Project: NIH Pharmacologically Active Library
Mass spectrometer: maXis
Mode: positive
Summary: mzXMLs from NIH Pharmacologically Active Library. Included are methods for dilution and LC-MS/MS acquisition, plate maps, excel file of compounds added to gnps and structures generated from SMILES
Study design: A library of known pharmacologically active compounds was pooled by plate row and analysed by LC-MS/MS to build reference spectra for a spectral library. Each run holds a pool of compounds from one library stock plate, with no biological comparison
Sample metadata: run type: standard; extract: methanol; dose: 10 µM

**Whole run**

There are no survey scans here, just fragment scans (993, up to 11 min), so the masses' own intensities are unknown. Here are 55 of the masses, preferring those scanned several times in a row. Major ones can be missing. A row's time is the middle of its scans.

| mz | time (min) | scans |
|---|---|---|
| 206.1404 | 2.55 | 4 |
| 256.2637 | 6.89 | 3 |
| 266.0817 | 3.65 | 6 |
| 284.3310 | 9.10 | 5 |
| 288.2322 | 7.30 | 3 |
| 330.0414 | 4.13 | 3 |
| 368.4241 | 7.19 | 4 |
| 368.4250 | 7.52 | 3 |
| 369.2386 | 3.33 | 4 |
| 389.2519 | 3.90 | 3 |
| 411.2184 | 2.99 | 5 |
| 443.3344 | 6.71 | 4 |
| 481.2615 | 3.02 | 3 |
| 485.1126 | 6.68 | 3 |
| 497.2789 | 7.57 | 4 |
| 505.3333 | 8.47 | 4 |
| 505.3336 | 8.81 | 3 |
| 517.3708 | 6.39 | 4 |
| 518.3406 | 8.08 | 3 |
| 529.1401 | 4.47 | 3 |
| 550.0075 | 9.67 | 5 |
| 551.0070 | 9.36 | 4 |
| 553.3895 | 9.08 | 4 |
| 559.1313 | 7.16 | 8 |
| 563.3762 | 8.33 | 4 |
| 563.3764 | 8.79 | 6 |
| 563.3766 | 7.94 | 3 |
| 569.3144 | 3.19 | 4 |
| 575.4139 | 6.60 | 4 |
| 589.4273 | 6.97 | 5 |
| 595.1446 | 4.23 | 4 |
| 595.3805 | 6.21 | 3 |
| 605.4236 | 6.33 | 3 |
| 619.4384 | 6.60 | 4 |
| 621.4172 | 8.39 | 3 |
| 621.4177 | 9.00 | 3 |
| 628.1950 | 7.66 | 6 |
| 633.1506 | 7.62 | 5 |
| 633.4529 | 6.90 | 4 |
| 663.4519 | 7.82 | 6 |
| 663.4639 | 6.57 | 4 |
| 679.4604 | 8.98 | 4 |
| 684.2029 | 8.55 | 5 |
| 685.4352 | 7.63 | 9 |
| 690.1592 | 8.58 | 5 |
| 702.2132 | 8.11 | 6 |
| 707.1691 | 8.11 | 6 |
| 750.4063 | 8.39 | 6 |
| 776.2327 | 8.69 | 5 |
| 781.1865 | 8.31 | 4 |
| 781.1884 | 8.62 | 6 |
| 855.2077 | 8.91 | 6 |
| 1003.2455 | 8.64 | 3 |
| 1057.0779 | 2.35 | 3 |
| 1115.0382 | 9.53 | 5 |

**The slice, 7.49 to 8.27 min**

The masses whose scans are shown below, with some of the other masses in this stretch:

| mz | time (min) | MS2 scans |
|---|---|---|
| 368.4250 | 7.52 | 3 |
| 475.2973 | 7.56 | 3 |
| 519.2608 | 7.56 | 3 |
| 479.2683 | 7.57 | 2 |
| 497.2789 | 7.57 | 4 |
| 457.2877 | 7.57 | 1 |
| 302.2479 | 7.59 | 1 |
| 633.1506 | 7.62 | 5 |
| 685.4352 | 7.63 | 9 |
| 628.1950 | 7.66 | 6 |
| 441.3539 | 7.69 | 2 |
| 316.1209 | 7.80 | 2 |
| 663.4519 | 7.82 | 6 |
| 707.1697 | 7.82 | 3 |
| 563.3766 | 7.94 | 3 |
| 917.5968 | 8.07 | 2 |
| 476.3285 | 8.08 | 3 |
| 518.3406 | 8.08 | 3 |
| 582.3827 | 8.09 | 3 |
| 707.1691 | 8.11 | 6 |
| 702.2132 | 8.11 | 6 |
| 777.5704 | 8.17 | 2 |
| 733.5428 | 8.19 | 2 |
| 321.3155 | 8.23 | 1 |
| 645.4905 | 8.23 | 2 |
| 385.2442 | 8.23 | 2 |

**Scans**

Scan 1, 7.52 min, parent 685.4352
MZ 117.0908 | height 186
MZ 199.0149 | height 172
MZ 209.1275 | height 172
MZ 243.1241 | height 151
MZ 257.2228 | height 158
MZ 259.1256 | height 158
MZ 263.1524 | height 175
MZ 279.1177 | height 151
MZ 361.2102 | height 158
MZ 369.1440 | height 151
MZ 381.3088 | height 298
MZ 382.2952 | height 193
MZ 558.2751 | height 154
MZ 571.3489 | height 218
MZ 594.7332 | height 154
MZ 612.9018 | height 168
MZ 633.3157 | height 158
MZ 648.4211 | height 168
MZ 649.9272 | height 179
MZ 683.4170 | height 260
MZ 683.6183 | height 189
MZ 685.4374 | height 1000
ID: Best ion formula, uncertain: C42H63NaO4P+. Another ion of the same compound would help confirm this.

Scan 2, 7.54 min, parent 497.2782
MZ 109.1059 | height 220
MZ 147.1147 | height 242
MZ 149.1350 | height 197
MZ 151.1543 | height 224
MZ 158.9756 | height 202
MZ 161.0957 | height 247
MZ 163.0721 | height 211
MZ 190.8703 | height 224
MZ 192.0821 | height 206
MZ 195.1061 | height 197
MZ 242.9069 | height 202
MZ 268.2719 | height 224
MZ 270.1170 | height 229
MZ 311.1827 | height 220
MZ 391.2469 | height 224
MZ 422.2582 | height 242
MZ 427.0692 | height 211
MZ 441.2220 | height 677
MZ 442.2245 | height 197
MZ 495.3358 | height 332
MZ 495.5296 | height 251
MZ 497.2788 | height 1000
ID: Best ion formula, uncertain: C28H43NaO4P+. Another ion of the same compound would help confirm this. Much of the strong signal is not assigned to this ion.

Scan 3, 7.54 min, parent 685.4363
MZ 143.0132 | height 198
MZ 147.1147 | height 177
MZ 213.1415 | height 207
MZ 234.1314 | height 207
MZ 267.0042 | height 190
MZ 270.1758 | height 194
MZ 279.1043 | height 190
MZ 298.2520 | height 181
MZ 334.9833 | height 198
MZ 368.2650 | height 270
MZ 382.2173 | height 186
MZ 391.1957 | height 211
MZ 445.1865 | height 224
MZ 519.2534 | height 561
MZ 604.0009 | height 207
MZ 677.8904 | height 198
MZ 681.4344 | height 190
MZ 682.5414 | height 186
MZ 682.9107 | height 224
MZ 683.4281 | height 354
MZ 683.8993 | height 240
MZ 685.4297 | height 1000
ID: Best ion formula, uncertain: C42H63NaO4P+. Another ion of the same compound would help confirm this.

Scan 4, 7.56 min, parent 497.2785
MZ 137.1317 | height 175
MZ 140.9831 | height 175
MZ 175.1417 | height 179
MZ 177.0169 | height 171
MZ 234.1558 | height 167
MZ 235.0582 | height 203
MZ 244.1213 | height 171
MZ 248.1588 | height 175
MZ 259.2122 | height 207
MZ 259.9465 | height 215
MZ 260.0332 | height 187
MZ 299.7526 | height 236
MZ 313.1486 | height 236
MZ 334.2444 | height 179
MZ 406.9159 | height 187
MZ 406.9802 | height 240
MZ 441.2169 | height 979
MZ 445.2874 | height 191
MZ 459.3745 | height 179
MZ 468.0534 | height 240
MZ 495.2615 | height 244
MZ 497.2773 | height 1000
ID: The ion is C28H43NaO4P+. Another ion of the same compound would help confirm this.

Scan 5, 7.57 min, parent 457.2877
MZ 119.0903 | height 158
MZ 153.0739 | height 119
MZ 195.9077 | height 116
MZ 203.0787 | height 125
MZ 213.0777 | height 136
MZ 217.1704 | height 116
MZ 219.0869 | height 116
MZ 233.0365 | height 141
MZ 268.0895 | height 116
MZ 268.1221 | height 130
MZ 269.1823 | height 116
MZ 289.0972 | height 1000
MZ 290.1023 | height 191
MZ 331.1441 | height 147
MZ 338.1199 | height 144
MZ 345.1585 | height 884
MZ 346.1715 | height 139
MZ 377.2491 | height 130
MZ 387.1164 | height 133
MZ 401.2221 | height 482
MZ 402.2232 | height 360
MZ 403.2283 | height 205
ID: Best ion formula, uncertain: C28H42O3P+. Another ion of the same compound would help confirm this. Much of the strong signal is not assigned to this ion.

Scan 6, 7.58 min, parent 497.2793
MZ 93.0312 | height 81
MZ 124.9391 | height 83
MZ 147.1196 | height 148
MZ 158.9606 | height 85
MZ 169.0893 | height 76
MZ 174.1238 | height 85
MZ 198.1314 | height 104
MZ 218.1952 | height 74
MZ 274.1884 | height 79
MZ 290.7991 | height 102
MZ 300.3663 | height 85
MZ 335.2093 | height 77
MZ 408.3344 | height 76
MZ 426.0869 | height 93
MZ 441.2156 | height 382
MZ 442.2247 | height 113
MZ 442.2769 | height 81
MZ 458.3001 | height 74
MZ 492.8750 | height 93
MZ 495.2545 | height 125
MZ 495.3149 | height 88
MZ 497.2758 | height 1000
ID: The ion is C28H43NaO4P+. Another ion of the same compound would help confirm this.

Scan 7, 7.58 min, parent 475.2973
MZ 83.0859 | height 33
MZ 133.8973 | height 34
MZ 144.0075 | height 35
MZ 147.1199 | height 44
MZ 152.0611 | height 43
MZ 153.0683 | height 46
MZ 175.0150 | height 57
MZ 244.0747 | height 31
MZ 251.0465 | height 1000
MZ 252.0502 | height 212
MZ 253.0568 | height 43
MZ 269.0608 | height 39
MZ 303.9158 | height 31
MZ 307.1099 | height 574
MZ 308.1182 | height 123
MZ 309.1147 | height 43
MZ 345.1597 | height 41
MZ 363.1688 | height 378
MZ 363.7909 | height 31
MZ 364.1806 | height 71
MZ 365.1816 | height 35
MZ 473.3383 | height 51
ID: [M+H]+ of C28H43O4P; best candidate, uncertain: bis(2,4-ditert-butylphenyl) hydrogen phosphate, CC(C)(C)c1ccc(OP(=O)(O)Oc2ccc(C(C)(C)C)cc2C(C)(C)C)c(C(C)(C)C)c1.
Peaks:
- 175.0150 C6H8O4P+
- 307.1099 C16H20O4P+
- 345.1597 C20H26O3P+
- 363.1688 C20H28O4P+
Ranked candidates for C28H43O4P [M+H]+:
- bis(2,4-ditert-butylphenyl) hydrogen phosphate, CC(C)(C)c1ccc(OP(=O)(O)Oc2ccc(C(C)(C)C)cc2C(C)(C)C)c(C(C)(C)C)c1, p=0.67
- not listed, p=0.33

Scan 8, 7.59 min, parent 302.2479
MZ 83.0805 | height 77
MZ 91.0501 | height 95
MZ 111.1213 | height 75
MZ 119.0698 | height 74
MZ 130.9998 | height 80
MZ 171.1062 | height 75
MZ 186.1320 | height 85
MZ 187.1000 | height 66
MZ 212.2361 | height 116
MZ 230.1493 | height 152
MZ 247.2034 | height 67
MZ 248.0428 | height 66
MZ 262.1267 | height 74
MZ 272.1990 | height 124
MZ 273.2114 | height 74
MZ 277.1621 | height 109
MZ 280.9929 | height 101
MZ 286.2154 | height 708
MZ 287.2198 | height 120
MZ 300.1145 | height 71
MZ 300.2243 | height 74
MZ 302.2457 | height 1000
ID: Best ion formula, uncertain: C20H32NO+. A better scan would help confirm this.

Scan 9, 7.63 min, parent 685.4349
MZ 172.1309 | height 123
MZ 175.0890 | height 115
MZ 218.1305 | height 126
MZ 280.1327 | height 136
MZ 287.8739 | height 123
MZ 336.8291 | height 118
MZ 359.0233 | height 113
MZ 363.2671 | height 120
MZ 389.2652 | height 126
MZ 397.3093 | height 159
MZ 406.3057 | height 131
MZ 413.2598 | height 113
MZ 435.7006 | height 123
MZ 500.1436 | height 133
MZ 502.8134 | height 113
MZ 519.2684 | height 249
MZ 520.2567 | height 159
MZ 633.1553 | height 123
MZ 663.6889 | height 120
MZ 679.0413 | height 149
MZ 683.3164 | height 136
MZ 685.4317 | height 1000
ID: The ion is C42H63NaO4P+. Another ion of the same compound would help confirm this.

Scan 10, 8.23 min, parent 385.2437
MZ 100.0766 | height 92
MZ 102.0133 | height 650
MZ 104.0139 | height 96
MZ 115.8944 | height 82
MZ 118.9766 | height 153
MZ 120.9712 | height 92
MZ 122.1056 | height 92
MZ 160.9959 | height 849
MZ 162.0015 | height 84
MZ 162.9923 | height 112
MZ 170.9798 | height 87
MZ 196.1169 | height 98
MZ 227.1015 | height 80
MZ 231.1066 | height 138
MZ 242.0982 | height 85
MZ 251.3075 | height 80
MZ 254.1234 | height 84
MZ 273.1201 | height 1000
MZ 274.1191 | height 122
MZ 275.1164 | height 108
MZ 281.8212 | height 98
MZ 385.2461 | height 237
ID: C19H37N4S2+; most likely C19H36N4S2 as [M+H]+. No structure assigned.
Peaks:
- 196.1169 C11H18NS+
- 273.1201 C11H21N4S2+
- 385.2461 precursor
Ranked candidates for C19H36N4S2 [M+H]+:
- 4,6-bis(octylsulfanyl)-1,3,5-triazin-2-amine, CCCCCCCCSc1nc(N)nc(SCCCCCCCC)n1, p=0.37
- 6-(dioctylamino)-1H-1,3,5-triazine-2,4-dithione, CCCCCCCCN(CCCCCCCC)c1nc(=S)[nH]c(=S)[nH]1, p=0.11
- 6-[bis(2-ethylhexyl)amino]-1H-1,3,5-triazine-2,4-dithione, CCCCC(CC)CN(CC(CC)CCCC)c1nc(=S)[nH]c(=S)[nH]1, p=0.08
- CCCCC(CC)CSc1nc(N)nc(SCC(CC)CCCC)n1 (in silico), p=0.06
- not listed, p=0.38

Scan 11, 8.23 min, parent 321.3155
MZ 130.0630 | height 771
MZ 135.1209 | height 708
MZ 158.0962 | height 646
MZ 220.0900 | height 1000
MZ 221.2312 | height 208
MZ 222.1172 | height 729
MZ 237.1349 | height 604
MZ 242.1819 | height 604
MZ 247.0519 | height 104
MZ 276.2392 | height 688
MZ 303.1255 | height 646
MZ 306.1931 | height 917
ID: Best ion formula, uncertain: C22H41O+. Another ion of the same compound would help confirm this. Much of the strong signal is not assigned to this ion.

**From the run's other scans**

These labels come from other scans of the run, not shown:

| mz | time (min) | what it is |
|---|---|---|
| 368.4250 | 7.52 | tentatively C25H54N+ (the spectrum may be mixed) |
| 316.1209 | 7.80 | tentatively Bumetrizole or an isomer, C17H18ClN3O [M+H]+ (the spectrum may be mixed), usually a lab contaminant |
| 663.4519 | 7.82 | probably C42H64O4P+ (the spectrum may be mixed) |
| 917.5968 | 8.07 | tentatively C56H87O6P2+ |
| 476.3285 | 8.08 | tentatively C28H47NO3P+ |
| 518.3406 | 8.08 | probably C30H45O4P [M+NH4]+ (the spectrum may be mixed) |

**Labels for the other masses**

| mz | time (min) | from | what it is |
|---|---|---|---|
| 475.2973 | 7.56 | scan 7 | tentatively bis(2,4-ditert-butylphenyl) hydrogen phosphate, C28H43O4P [M+H]+, usually a lab contaminant |
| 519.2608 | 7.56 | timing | probably [M+2Na-H]+ of the molecule that gives 475.2973 (C28H43O4P), usually a lab contaminant |
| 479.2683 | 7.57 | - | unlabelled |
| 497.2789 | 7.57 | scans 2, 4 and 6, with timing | probably [M+Na]+ of the molecule that gives 475.2973 (C28H43O4P), usually a lab contaminant |
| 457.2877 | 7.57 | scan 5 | tentatively C28H42O3P+ (the spectrum may be mixed) |
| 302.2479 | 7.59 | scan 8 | tentatively C20H32NO+ |
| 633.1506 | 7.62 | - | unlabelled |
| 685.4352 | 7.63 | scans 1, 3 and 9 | tentatively C42H63NaO4P+ |
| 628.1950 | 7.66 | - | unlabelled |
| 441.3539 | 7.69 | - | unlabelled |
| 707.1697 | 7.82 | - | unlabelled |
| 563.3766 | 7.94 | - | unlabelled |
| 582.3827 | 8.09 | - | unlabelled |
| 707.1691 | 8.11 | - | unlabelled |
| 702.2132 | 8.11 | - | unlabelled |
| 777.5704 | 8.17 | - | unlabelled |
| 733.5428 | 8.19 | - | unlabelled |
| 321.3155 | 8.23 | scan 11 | tentatively C22H41O+ (the spectrum may be mixed) |
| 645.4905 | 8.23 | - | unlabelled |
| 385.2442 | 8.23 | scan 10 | probably C19H36N4S2 [M+H]+ |

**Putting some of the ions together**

- At 7.56 min, 3 masses probably come from one molecule, tentatively bis(2,4-ditert-butylphenyl) hydrogen phosphate (C28H43O4P), usually a lab contaminant: 475.2973 [M+H]+, 497.2789 [M+Na]+ and 519.2608 [M+2Na-H]+.